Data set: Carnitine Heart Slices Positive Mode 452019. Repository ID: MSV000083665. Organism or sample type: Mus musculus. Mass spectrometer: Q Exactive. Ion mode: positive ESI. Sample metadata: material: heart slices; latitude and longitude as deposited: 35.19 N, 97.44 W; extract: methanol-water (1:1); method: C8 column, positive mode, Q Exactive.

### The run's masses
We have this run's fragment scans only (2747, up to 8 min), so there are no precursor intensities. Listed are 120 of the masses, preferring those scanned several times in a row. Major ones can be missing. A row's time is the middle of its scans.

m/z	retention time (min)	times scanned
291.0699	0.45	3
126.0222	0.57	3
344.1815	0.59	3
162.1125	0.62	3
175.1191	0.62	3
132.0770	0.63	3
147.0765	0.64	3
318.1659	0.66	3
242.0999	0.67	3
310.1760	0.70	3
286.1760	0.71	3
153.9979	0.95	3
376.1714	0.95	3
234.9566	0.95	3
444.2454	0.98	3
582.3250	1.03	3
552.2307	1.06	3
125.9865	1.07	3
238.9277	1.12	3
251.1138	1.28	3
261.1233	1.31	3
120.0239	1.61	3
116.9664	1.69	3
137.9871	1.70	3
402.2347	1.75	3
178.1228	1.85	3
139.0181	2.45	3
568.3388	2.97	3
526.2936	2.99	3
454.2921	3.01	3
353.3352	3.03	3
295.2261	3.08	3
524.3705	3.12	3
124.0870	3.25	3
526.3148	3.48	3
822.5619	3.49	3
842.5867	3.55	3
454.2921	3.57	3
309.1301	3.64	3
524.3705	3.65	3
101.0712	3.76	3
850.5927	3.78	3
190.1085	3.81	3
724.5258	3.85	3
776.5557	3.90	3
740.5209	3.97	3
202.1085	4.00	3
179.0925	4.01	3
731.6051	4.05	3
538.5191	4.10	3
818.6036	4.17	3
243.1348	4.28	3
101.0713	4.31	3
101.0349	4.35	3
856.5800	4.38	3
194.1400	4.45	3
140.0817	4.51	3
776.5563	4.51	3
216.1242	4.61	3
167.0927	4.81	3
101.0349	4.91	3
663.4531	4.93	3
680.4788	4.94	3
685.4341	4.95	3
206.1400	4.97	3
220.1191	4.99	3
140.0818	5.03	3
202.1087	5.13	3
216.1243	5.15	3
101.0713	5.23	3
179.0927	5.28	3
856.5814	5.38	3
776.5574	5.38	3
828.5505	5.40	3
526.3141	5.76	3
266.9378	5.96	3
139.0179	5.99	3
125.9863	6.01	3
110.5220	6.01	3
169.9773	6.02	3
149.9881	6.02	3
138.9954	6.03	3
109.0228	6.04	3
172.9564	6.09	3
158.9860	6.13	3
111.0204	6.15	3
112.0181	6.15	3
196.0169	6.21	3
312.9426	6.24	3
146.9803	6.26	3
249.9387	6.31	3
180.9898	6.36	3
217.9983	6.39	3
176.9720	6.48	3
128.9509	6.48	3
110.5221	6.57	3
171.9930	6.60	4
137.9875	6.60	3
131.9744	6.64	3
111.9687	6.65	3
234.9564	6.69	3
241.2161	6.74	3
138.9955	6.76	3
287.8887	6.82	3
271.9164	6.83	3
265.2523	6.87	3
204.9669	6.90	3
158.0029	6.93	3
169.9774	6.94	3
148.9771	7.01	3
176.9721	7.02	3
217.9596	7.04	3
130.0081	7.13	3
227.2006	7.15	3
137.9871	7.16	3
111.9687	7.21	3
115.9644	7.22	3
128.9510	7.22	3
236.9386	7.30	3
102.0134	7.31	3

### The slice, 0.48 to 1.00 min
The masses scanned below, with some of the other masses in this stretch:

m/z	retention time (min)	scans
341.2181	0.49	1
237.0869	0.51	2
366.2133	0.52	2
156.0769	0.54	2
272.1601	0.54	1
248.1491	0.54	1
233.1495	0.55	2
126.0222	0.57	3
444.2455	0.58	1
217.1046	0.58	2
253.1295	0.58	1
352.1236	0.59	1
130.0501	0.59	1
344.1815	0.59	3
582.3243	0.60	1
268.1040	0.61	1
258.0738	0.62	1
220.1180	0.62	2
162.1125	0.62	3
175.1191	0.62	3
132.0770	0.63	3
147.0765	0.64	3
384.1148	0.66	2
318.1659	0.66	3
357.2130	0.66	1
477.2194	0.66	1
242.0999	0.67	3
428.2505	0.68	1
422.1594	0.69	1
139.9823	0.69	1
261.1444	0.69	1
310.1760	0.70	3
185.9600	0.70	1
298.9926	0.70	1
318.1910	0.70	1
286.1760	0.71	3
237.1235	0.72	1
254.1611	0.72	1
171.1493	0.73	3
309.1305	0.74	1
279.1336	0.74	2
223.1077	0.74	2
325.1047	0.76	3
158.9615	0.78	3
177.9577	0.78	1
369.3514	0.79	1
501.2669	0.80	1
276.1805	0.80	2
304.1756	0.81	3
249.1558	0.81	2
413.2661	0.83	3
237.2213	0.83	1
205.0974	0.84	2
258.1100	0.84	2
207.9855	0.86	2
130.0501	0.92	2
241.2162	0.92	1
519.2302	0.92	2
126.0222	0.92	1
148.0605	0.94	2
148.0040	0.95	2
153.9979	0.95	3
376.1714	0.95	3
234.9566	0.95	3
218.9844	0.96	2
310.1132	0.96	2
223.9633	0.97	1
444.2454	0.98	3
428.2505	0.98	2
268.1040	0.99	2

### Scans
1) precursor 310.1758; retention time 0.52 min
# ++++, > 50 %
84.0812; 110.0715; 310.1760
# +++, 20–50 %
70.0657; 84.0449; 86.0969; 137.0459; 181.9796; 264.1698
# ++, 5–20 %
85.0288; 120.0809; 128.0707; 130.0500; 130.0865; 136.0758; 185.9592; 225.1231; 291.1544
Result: Ion formula probably C15H24N3O4+. Estimated probability 0.86.
Peak assignments: 70.0657 C4H8N+; 84.0449 C4H6NO+; 84.0812 C5H10N+; 85.0288 C4H5O2+; 86.0969 C5H12N+; 110.0715 C5H8N3+; 120.0809 C8H10N+ (loss of C7H14N2O4); 128.0707 C6H10NO2+ (loss of C9H14N2O2); 130.0500 C5H8NO3+ (loss of C10H16N2O); 130.0865 C6H12NO2+ (loss of C9H12N2O2); 136.0758 C8H10NO+ (loss of C7H14N2O3); 225.1231 C11H17N2O3+ (loss of C4H7NO); 310.1760 C15H24N3O4+ (precursor)

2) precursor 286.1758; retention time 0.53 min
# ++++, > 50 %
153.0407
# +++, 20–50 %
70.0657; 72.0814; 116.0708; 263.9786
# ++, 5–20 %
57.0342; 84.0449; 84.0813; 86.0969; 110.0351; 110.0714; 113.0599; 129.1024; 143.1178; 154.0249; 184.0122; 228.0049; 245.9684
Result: Likely formula C13H23N3O4 ([M+H]+, ion C13H24N3O4+). Estimated probability 0.94.
Peak assignments: 57.0342 C3H5O+; 70.0657 C4H8N+; 72.0814 C4H10N+; 84.0449 C4H6NO+; 84.0813 C5H10N+; 86.0969 C5H12N+; 110.0351 C4H4N3O+ (loss of C9H20O3); 110.0714 C5H8N3+ (loss of C8H16O4); 113.0599 C6H9O2+ (loss of C7H15N3O2); 116.0708 C5H10NO2+ (loss of C8H14N2O2); 129.1024 C6H13N2O+ (loss of C7H11NO3); 143.1178 C7H15N2O+ (loss of C6H9NO3); 154.0249 C5H4N3O3+

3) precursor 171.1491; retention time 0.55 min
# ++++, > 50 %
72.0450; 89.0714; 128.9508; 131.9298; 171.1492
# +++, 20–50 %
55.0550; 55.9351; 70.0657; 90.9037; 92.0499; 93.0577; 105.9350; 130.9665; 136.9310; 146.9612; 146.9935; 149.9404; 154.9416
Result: Ion formula probably C9H19N2O+. Another ion of the same compound would help confirm this.

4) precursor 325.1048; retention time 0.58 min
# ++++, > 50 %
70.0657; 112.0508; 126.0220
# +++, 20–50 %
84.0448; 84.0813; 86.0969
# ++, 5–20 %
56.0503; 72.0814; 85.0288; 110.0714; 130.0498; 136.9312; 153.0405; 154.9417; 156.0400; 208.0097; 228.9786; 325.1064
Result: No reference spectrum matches. Formula: undetermined. Small ions: 130.0498 C5H8NO3+, 112.0508 C4H6N3O+, 110.0714 C5H8N3+, 86.0969 C5H12N+, 85.0288 C4H5O2+, 84.0813 C5H10N+, 84.0448 C4H6NO+, 72.0814 C4H10N+, 70.0657 C4H8N+, 56.0503 C3H6N+. Commonly read as 110.0714 (histidine immonium), 86.0969 (leucine or isoleucine immonium), 84.0813 (lysine or pipecolate immonium), though other structures fit.

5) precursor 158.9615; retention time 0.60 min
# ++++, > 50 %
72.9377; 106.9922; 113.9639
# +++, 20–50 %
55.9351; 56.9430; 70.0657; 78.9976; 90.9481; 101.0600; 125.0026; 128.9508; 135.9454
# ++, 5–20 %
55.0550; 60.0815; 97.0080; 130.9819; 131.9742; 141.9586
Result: Likely salt cluster ion. Estimated probability 0.80.

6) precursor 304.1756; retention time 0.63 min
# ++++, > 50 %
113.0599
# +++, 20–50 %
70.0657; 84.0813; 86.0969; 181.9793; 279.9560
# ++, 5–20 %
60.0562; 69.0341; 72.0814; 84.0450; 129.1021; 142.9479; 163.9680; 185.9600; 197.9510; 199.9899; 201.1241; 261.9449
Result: Ion formula probably C14H26NO6+. This scan alone may not settle the call. Estimated probability 0.90.
Peak assignments: 69.0341 C4H5O+; 113.0599 C6H9O2+ (loss of C8H17NO4)

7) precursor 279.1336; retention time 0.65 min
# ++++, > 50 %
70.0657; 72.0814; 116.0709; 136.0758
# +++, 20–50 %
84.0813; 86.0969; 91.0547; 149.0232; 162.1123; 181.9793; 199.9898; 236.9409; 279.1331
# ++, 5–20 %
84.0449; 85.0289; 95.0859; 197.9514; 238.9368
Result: Tentatively tyrosyl-proline, NC(Cc1ccc(O)cc1)C(=O)N1CCCC1C(=O)O or a related isomer (C14H18N2O4, [M+H]+). Estimated probability 0.60. Class: Carboxylic acids and derivatives.
Candidates for C14H18N2O4 [M+H]+, with the chance of each: 37% tyrosyl-proline, NC(Cc1ccc(O)cc1)C(=O)N1CCCC1C(=O)O; 63% other
Peak assignments: 70.0657 C4H8N+; 72.0814 C4H10N+; 84.0449 C4H6NO+ (loss of C10H13NO3); 84.0813 C5H10N+ (loss of C9H9NO4); 85.0289 C4H5O2+ (loss of C10H14N2O2); 86.0969 C5H12N+ (loss of C9H7NO4); 91.0547 C7H7+ (loss of C7H12N2O4); 95.0859 C7H11+ (loss of C7H8N2O4); 116.0709 C5H10NO2+ (loss of C9H9NO2); 136.0758 C8H10NO+ (loss of C6H9NO3); 149.0232 C8H5O3+ (loss of C6H14N2O); 279.1331 C14H19N2O4+ (precursor)

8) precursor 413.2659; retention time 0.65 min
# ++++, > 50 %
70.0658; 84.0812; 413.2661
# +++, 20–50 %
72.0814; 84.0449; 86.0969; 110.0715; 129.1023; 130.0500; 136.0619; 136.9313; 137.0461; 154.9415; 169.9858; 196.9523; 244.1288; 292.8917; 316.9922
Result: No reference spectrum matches. Formula: undetermined. Small ions: 137.0461 C5H5N4O+, 130.0500 C5H8NO3+, 110.0715 C5H8N3+, 86.0969 C5H12N+, 84.0812 C5H10N+, 84.0449 C4H6NO+, 72.0814 C4H10N+, 70.0658 C4H8N+. Commonly read as 110.0715 (histidine immonium), 84.0812 (lysine or pipecolate immonium), 84.0449 (glutamate or glutamine fragment), though other structures fit.

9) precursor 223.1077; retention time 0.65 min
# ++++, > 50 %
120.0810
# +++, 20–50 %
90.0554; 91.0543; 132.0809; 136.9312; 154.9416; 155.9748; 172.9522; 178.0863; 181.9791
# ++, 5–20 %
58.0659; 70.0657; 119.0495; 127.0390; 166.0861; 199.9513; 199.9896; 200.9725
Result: Ion formula probably C11H15N2O3+. Estimated probability 0.82.
Candidates for C11H14N2O3 [M+H]+, with the chance of each: 11% Glycyl-phenylalanine, NCC(=O)NC(Cc1ccccc1)C(=O)O; 89% other
Peak assignments: 58.0659 C3H8N+ (loss of C8H7NO3); 70.0657 C4H8N+ (loss of C7H7NO3); 90.0554 C3H8NO2+ (loss of C8H7NO); 91.0543 C7H7+ (loss of C4H8N2O3); 119.0495 C8H7O+ (loss of C3H8N2O2); 120.0810 C8H10N+ (loss of C3H5NO3); 127.0390 C6H7O3+ (loss of C5H8N2); 132.0809 C9H10N+ (loss of C2H5NO3); 166.0861 C9H12NO2+ (loss of C2H3NO); 178.0863 C10H12NO2+ (loss of CH3NO)

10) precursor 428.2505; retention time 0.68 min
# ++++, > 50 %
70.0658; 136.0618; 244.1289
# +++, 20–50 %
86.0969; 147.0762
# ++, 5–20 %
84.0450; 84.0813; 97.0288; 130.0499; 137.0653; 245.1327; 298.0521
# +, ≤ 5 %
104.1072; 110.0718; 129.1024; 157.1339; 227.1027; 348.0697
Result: Likely formula C19H33N5O6 ([M+H]+, ion C19H34N5O6+). Estimated probability 0.91. Class: Polypeptides.
Candidates for C19H33N5O6 [M+H]+, with the chance of each: 10% CCC(C)C(NC(=O)C(C)N)C(=O)N1CCCC1C(=O)NC(CCC(N)=O)C(=O)O (in silico); 7% CC(C)CC(NC(=O)C(C)N)C(=O)N1CCCC1C(=O)NC(CCC(N)=O)C(=O)O (in silico); 83% other
Peak assignments: 70.0658 C4H8N+; 84.0450 C4H6NO+; 84.0813 C5H10N+; 86.0969 C5H12N+; 97.0288 C5H5O2+; 129.1024 C6H13N2O+; 130.0499 C5H8NO3+; 147.0762 C5H11N2O3+; 244.1289 C10H18N3O4+ (loss of C9H16N2O2)

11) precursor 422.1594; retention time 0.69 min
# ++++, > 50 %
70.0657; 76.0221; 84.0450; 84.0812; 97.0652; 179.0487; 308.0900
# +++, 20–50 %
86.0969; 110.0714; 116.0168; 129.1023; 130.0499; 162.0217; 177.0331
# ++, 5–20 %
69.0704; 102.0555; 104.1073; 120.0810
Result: Likely formula C16H27N3O8S ([M+H]+, ion C16H28N3O8S+). Estimated probability 0.82. Class: Carboxylic acids and derivatives.
Candidates for C16H27N3O8S [M+H]+, with the chance of each: 13% CCC(O)C(CC=O)SCC(NC(=O)CCC(N)C(=O)O)C(=O)NCC(=O)O (in silico); 87% other
Peak assignments: 69.0704 C5H9+; 70.0657 C4H8N+; 76.0221 C2H6NS+; 84.0450 C4H6NO+; 84.0812 C5H10N+; 86.0969 C5H12N+; 97.0652 C6H9O+; 102.0555 C4H8NO2+; 104.1073 C5H14NO+; 110.0714 C5H8N3+; 116.0168 C4H6NOS+; 120.0810 C8H10N+; 129.1023 C6H13N2O+; 130.0499 C5H8NO3+; 308.0900 C13H14N3O6+

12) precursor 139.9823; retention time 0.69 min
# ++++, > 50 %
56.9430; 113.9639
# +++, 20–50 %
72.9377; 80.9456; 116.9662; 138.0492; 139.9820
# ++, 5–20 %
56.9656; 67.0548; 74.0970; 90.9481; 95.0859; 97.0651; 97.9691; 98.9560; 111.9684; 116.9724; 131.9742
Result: Likely inorganic or metal-containing ion. Estimated probability 0.80.

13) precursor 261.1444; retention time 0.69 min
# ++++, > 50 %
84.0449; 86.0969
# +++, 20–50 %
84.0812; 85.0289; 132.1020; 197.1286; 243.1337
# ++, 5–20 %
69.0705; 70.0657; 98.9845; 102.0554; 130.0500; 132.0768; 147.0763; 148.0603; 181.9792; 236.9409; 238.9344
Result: Likely formula C11H20N2O5 ([M+H]+, ion C11H21N2O5+). Estimated probability 0.97. Class: Carboxylic acids and derivatives.
Candidates for C11H20N2O5 [M+H]+, with the chance of each: 7% glutamylisoleucine, CCC(C)C(NC(=O)C(N)CCC(=O)O)C(=O)O; 5% Glu-Leu, CC(C)CC(NC(=O)C(N)CCC(=O)O)C(=O)O; 88% other
Peak assignments: 69.0705 C5H9+ (loss of C6H12N2O5); 70.0657 C4H8N+ (loss of C7H13NO5); 84.0449 C4H6NO+ (loss of C7H15NO4); 84.0812 C5H10N+ (loss of C6H11NO5); 85.0289 C4H5O2+ (loss of C7H16N2O3); 86.0969 C5H12N+ (loss of C6H9NO5); 102.0554 C4H8NO2+ (loss of C7H13NO3); 130.0500 C5H8NO3+ (loss of C6H13NO2); 132.1020 C6H14NO2+ (loss of C5H7NO3); 147.0763 C5H11N2O3+ (loss of C6H10O2); 148.0603 C5H10NO4+ (loss of C6H11NO); 197.1286 C10H17N2O2+ (loss of CH2O2 + H2O); 243.1337 C11H19N2O4+ (loss of H2O)

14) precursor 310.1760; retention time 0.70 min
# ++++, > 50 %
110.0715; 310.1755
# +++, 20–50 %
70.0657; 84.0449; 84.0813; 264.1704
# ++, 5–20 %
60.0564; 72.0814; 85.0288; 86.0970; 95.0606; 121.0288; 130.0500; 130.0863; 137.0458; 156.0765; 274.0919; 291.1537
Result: Ion formula probably C15H24N3O4+. This scan alone may not settle the call. Estimated probability 0.84.
Peak assignments: 70.0657 C4H8N+; 72.0814 C4H10N+; 84.0449 C4H6NO+; 84.0813 C5H10N+; 85.0288 C4H5O2+; 86.0970 C5H12N+; 95.0606 C5H7N2+; 110.0715 C5H8N3+; 121.0288 C7H5O2+ (loss of C8H19N3O2); 130.0500 C5H8NO3+ (loss of C10H16N2O); 130.0863 C6H12NO2+ (loss of C9H12N2O2); 156.0765 C6H10N3O2+ (loss of C9H14O2); 264.1704 C14H22N3O2+ (loss of CH2O2); 310.1755 C15H24N3O4+ (precursor)

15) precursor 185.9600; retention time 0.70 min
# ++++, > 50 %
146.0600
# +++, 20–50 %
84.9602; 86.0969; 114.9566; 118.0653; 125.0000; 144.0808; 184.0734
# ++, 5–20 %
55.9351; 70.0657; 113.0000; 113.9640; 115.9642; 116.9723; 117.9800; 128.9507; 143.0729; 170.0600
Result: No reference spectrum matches. Formula: undetermined.

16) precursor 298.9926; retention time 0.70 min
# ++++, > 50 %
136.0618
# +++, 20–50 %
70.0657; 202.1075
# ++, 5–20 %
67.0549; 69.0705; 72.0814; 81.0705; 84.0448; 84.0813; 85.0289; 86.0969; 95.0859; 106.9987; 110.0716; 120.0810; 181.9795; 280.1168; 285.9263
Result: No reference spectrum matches. Formula: undetermined. Small ions: 95.0859 C7H11+, 86.0969 C5H12N+, 85.0289 C4H5O2+, 84.0813 C5H10N+, 84.0448 C4H6NO+, 81.0705 C6H9+, 72.0814 C4H10N+, 70.0657 C4H8N+, 69.0705 C5H9+, 67.0549 C5H7+. Commonly read as 70.0657 (proline immonium), though other structures fit.

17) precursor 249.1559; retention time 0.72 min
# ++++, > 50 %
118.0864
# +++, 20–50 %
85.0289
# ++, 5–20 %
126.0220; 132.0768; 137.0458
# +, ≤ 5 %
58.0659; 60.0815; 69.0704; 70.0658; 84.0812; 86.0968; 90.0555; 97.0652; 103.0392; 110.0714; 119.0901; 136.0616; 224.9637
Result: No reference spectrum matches. Formula: undetermined. Small ions: 118.0864 C5H12NO2+, 85.0289 C4H5O2+. Commonly read as 85.0289 (the acylcarnitine marker), though other structures fit.

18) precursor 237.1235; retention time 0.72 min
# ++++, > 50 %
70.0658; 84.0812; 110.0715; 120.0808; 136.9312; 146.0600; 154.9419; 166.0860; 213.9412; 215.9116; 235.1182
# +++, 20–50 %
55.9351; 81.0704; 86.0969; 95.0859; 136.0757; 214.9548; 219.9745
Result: Ion formula probably C12H17N2O3+. Estimated probability 0.78.
Candidates for C12H16N2O3 [M+H]+, with the chance of each: 38% Cyclobarbital, CCC1(C2=CCCCC2)C(=O)NC(=O)NC1=O; 62% other
Peak assignments: 70.0658 C4H8N+ (loss of C8H9NO3); 81.0704 C6H9+ (loss of C6H8N2O3); 84.0812 C5H10N+ (loss of C7H7NO3); 86.0969 C5H12N+ (loss of C7H5NO3); 95.0859 C7H11+ (loss of C5H6N2O3); 120.0808 C8H10N+ (loss of C4H7NO3); 136.0757 C8H10NO+ (loss of C4H7NO2); 146.0600 C9H8NO+ (loss of C3H9NO2); 166.0860 C9H12NO2+ (loss of C3H5NO)

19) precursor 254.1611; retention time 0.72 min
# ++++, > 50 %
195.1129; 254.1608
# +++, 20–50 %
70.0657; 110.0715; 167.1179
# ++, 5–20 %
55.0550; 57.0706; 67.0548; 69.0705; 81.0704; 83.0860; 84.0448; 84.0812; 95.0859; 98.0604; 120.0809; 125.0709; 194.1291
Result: Ion formula probably C11H20N5O2+. Estimated probability 0.59.
Candidates for C11H19N5O2 [M+H]+, with the chance of each: 40% Verpacamide A, NC(N)=NCCCC1NC(=O)C2CCCN2C1=O; 60% other
Peak assignments: 55.0550 C4H7+ (loss of C7H13N5O2); 57.0706 C4H9+ (loss of C7H11N5O2); 67.0548 C5H7+ (loss of C6H13N5O2); 69.0705 C5H9+ (loss of C6H11N5O2); 70.0657 C4H8N+ (loss of C7H12N4O2); 81.0704 C6H9+ (loss of C5H11N5O2); 83.0860 C6H11+ (loss of C5H9N5O2); 84.0448 C4H6NO+ (loss of C7H14N4O); 84.0812 C5H10N+ (loss of C6H10N4O2); 95.0859 C7H11+ (loss of C4H9N5O2); 98.0604 C5H8NO+ (loss of C6H12N4O); 110.0715 C5H8N3+ (loss of C6H12N2O2); 120.0809 C8H10N+ (loss of C3H10N4O2); 125.0709 C6H9N2O+ (loss of C5H11N3O); 167.1179 C9H15N2O+ (loss of C2H5N3O); 194.1291 C10H16N3O+ (loss of CH4N2O); 195.1129 C10H15N2O2+ (loss of CH5N3); 254.1608 C11H20N5O2+ (precursor)

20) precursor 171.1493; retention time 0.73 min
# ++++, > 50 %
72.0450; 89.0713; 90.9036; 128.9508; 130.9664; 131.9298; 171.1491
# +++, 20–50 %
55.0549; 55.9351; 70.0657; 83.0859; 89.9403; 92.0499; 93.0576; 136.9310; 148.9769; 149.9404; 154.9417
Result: Ion formula probably C9H19N2O+. This scan alone may not settle the call.

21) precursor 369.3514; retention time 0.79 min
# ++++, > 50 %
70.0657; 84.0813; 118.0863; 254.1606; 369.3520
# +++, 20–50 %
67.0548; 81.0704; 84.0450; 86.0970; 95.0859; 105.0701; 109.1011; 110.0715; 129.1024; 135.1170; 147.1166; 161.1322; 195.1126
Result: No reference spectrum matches. Formula: undetermined. Small ions: 161.1322 C12H17+, 147.1166 C11H15+, 135.1170 C10H15+, 118.0863 C5H12NO2+, 110.0715 C5H8N3+, 109.1011 C8H13+, 105.0701 C8H9+, 95.0859 C7H11+, 86.0970 C5H12N+, 84.0813 C5H10N+, 84.0450 C4H6NO+, 81.0704 C6H9+, 70.0657 C4H8N+, 67.0548 C5H7+. Commonly read as 110.0715 (histidine immonium), 86.0970 (leucine or isoleucine immonium), 84.0813 (lysine or pipecolate immonium), though other structures fit.

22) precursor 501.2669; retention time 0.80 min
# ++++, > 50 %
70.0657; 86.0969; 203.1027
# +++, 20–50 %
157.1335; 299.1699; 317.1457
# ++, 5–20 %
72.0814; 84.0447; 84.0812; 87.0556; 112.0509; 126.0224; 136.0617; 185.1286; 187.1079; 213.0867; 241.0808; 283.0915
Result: Likely formula C21H36N6O8 ([M+H]+, ion C21H37N6O8+). Estimated probability 0.95. Class: Polypeptides.
Candidates for C21H36N6O8 [M+H]+, with the chance of each: 16% CC(C)CC(NC(=O)C(C)N)C(=O)NC(CC(N)=O)C(=O)N1CCCC1C(=O)NC(CO)C(=O)O (in silico); 3% CC(C)CC(NC(=O)C(C)N)C(=O)NC(CC(N)=O)C(=O)NC(CO)C(=O)N1CCCC1C(=O)O; 81% other
Peak assignments: 70.0657 C4H8N+; 72.0814 C4H10N+; 84.0447 C4H6NO+; 84.0812 C5H10N+; 86.0969 C5H12N+; 87.0556 C3H7N2O+; 112.0509 C4H6N3O+; 157.1335 C8H17N2O+; 185.1286 C9H17N2O2+; 187.1079 C8H15N2O3+; 203.1027 C8H15N2O4+; 213.0867 C9H13N2O4+; 317.1457 C12H21N4O6+ (loss of C9H16N2O2)

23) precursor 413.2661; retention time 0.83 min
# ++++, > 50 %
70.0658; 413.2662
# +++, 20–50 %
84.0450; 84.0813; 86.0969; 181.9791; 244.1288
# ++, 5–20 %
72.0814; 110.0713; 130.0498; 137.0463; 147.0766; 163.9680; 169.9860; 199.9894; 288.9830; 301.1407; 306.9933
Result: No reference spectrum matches. Formula: undetermined. Small ions: 147.0766 C5H11N2O3+, 130.0498 C5H8NO3+, 110.0713 C5H8N3+, 86.0969 C5H12N+, 84.0813 C5H10N+, 84.0450 C4H6NO+, 72.0814 C4H10N+, 70.0658 C4H8N+. Commonly read as 84.0813 (lysine or pipecolate immonium), 84.0450 (glutamate or glutamine fragment), 70.0658 (proline immonium), though other structures fit.

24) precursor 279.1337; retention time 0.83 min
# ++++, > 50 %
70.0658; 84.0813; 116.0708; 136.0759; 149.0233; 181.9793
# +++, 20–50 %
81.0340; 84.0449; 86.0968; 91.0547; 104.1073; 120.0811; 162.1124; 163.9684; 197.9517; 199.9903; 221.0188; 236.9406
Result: Tentatively tyrosyl-proline, NC(Cc1ccc(O)cc1)C(=O)N1CCCC1C(=O)O or a related isomer (C14H18N2O4, [M+H]+). This scan alone may not settle the call. Estimated probability 0.56.
Candidates for C14H18N2O4 [M+H]+, with the chance of each: 27% tyrosyl-proline, NC(Cc1ccc(O)cc1)C(=O)N1CCCC1C(=O)O; 73% other
Peak assignments: 70.0658 C4H8N+; 81.0340 C5H5O+ (loss of C9H14N2O3); 84.0449 C4H6NO+ (loss of C10H13NO3); 84.0813 C5H10N+ (loss of C9H9NO4); 86.0968 C5H12N+ (loss of C9H7NO4); 91.0547 C7H7+ (loss of C7H12N2O4); 104.1073 C5H14NO+ (loss of C9H5NO3); 116.0708 C5H10NO2+ (loss of C9H9NO2); 120.0811 C8H10N+ (loss of C6H9NO4); 136.0759 C8H10NO+ (loss of C6H9NO3); 149.0233 C8H5O3+ (loss of C6H14N2O)

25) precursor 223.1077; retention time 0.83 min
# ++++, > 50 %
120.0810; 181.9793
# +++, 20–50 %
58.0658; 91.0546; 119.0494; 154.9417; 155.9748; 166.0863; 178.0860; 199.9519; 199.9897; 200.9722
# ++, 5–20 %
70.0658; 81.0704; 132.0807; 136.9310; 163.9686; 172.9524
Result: Tentatively Glycyl-phenylalanine, NCC(=O)NC(Cc1ccccc1)C(=O)O or a related isomer (C11H14N2O3, [M+H]+). Estimated probability 0.58. Class: Carboxylic acids and derivatives.
Peak assignments: 58.0658 C3H8N+ (loss of C8H7NO3); 70.0658 C4H8N+ (loss of C7H7NO3); 81.0704 C6H9+ (loss of C5H6N2O3); 91.0546 C7H7+ (loss of C4H8N2O3); 119.0494 C8H7O+ (loss of C3H8N2O2); 120.0810 C8H10N+ (loss of C3H5NO3); 132.0807 C9H10N+ (loss of C2H5NO3); 166.0863 C9H12NO2+ (loss of C2H3NO); 178.0860 C10H12NO2+ (loss of CH3NO)

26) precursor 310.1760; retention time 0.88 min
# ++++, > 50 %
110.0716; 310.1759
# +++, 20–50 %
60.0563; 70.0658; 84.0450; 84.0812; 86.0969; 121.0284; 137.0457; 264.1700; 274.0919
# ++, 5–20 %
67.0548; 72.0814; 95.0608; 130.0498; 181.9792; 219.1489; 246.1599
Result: Ion formula probably C15H24N3O4+. Estimated probability 0.72.
Peak assignments: 67.0548 C5H7+; 70.0658 C4H8N+; 72.0814 C4H10N+; 84.0450 C4H6NO+; 84.0812 C5H10N+; 86.0969 C5H12N+; 95.0608 C5H7N2+; 110.0716 C5H8N3+; 121.0284 C7H5O2+ (loss of C8H19N3O2); 130.0498 C5H8NO3+ (loss of C10H16N2O); 219.1489 C13H19N2O+ (loss of C2H5NO3); 246.1599 C14H20N3O+ (loss of CH2O2 + H2O); 310.1759 C15H24N3O4+ (precursor)

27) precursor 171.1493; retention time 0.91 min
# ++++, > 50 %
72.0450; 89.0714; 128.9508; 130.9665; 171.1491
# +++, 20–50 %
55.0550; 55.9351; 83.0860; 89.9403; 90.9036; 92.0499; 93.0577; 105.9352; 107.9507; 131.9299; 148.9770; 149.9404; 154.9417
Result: Ion formula probably C9H19N2O+. This scan alone may not settle the call. Some main peaks are unassigned, so the spectrum may be mixed.

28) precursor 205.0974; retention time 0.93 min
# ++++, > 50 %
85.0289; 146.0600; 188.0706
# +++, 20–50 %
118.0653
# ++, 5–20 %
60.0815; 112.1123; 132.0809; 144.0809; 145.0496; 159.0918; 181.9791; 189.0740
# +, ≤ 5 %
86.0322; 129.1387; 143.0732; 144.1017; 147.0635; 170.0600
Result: Likely Tryptophan, NC(Cc1c[nH]c2ccccc12)C(=O)O (C11H12N2O2, [M+H]+). Estimated probability 0.82. Class: Indoles and derivatives.
Candidates for C11H12N2O2 [M+H]+, with the chance of each: 82% Tryptophan, NC(Cc1c[nH]c2ccccc12)C(=O)O; 18% other
Peak assignments: 85.0289 C4H5O2+ (loss of C7H8N2); 118.0653 C8H8N+ (piece *c1c[nH]c2ccccc12); 132.0809 C9H10N+ (piece *Cc1c[nH]c2ccccc12); 144.0809 C10H10N+ (loss of CH3NO2); 146.0600 C9H8NO+ (loss of C2H5NO); 159.0918 C10H11N2+ tryptophan immonium; 170.0600 C11H8NO+ (loss of H2O + NH3); 188.0706 C11H10NO2+ (loss of NH3)

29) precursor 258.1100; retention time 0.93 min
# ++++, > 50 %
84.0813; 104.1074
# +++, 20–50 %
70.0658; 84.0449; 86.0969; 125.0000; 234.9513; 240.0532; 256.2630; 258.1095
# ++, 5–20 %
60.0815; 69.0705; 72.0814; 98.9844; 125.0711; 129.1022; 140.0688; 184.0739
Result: Ion formula probably C8H21NO6P+. Estimated probability 0.89. Class: Glycerophospholipids.
Peak assignments: 60.0815 C3H10N+ (loss of C5H11O6P); 69.0705 C5H9+; 70.0658 C4H8N+; 72.0814 C4H10N+ (loss of C4H11O6P); 84.0449 C4H6NO+; 84.0813 C5H10N+; 86.0969 C5H12N+ (loss of C3H9O6P); 98.9844 H4O4P+ (loss of C8H17NO2); 104.1074 C5H14NO+ (loss of C3H7O5P); 125.0000 C2H6O4P+ (loss of C6H15NO2); 184.0739 C5H15NO4P+ (loss of C3H6O2); 258.1095 C8H21NO6P+ (precursor)

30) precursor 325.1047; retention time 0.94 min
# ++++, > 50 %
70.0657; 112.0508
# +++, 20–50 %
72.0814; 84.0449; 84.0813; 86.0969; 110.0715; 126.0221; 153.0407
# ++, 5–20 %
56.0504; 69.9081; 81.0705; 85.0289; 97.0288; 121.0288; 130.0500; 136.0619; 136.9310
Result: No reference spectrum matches. Formula: undetermined. Small ions: 130.0500 C5H8NO3+, 112.0508 C4H6N3O+, 110.0715 C5H8N3+, 97.0288 C5H5O2+, 86.0969 C5H12N+, 85.0289 C4H5O2+, 84.0813 C5H10N+, 84.0449 C4H6NO+, 81.0705 C6H9+, 72.0814 C4H10N+, 70.0657 C4H8N+, 56.0504 C3H6N+. Commonly read as 110.0715 (histidine immonium), 86.0969 (leucine or isoleucine immonium), 84.0813 (lysine or pipecolate immonium), though other structures fit.

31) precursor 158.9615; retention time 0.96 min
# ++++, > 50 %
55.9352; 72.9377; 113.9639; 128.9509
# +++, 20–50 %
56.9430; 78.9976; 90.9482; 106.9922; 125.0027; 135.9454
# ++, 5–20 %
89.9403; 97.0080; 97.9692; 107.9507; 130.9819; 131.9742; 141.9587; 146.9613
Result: Likely salt cluster ion. Estimated probability 0.80.

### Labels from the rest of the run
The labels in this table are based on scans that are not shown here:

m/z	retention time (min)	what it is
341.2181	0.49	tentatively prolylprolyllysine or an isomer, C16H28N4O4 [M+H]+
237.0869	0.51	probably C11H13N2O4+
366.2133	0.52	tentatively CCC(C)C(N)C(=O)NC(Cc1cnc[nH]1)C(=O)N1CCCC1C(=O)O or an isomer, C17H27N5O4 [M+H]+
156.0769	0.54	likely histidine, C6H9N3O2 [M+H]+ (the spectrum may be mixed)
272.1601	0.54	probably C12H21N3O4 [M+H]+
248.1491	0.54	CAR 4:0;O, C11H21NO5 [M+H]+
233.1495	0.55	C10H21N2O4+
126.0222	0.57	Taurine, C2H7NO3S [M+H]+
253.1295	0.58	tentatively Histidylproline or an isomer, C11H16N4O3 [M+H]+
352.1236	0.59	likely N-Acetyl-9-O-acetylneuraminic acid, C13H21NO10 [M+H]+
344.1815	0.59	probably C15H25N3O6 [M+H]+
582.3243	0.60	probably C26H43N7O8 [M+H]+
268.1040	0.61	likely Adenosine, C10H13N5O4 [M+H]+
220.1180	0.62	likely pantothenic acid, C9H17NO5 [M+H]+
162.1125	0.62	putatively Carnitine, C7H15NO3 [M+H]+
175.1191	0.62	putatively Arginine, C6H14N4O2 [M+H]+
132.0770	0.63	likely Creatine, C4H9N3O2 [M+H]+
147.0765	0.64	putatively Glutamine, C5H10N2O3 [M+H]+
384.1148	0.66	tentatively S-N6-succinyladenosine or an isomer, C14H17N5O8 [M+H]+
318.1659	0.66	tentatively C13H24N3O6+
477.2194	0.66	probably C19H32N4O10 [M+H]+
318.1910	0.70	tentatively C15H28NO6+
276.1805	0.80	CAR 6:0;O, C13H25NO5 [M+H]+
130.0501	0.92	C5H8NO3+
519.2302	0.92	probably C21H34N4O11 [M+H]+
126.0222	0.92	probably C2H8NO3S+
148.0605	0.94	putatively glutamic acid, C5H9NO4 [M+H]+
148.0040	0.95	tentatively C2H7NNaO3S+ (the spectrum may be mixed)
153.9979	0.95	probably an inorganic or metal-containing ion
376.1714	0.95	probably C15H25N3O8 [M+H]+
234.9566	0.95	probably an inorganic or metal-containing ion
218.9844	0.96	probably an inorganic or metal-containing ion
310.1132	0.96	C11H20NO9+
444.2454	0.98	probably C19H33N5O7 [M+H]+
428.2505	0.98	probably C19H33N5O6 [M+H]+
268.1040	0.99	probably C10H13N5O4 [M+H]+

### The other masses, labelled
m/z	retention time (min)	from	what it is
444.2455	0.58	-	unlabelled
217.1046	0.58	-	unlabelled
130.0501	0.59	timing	probably [M+H-NH3]+ of the molecule that gives 147.0765 (putatively Glutamine)
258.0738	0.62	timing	probably [M+K]+ of the molecule that gives 220.1180 (likely pantothenic acid)
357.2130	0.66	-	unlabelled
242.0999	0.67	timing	probably [M+Na]+ of the molecule that gives 220.1180 (likely pantothenic acid)
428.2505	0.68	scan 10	probably C19H33N5O6 [M+H]+
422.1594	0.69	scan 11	probably C16H27N3O8S [M+H]+
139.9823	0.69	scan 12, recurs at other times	probably an inorganic or metal-containing ion (perhaps background, or a peak's tail)
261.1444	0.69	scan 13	probably C11H20N2O5 [M+H]+
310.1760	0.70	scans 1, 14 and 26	tentatively C15H24N3O4+
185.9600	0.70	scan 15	unlabelled
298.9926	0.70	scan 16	unlabelled
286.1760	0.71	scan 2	probably C13H23N3O4 [M+H]+
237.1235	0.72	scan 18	tentatively C12H17N2O3+
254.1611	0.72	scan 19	tentatively C11H20N5O2+
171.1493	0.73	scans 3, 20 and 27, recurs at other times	tentatively C9H19N2O+ (perhaps background, or a peak's tail)
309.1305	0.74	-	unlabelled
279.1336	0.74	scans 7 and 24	tentatively tyrosyl-proline or an isomer, C14H18N2O4 [M+H]+
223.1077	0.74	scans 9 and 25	tentatively Glycyl-phenylalanine or an isomer, C11H14N2O3 [M+H]+
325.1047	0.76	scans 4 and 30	unlabelled
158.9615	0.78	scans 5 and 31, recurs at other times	probably a salt cluster ion (perhaps background, or a peak's tail)
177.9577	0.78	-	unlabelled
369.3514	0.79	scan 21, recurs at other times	unlabelled (perhaps background, or a peak's tail)
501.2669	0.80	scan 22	probably C21H36N6O8 [M+H]+
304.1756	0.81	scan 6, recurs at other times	tentatively C14H26NO6+ (perhaps background, or a peak's tail)
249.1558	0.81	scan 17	unlabelled
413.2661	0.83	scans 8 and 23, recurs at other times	unlabelled (perhaps background, or a peak's tail)
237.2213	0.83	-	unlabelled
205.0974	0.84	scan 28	likely Tryptophan, C11H12N2O2 [M+H]+
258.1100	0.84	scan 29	tentatively C8H21NO6P+
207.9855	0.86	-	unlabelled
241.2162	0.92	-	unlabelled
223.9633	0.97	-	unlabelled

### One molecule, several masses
- At 0.62 min, 3 masses probably come from one molecule, likely pantothenic acid (C9H17NO5): 220.1180 [M+H]+, 242.0999 [M+Na]+ and 258.0738 [M+K]+.
- At 0.64 min, 2 masses probably come from one molecule, putatively Glutamine (C5H10N2O3): 147.0765 [M+H]+ and 130.0501 [M+H-NH3]+.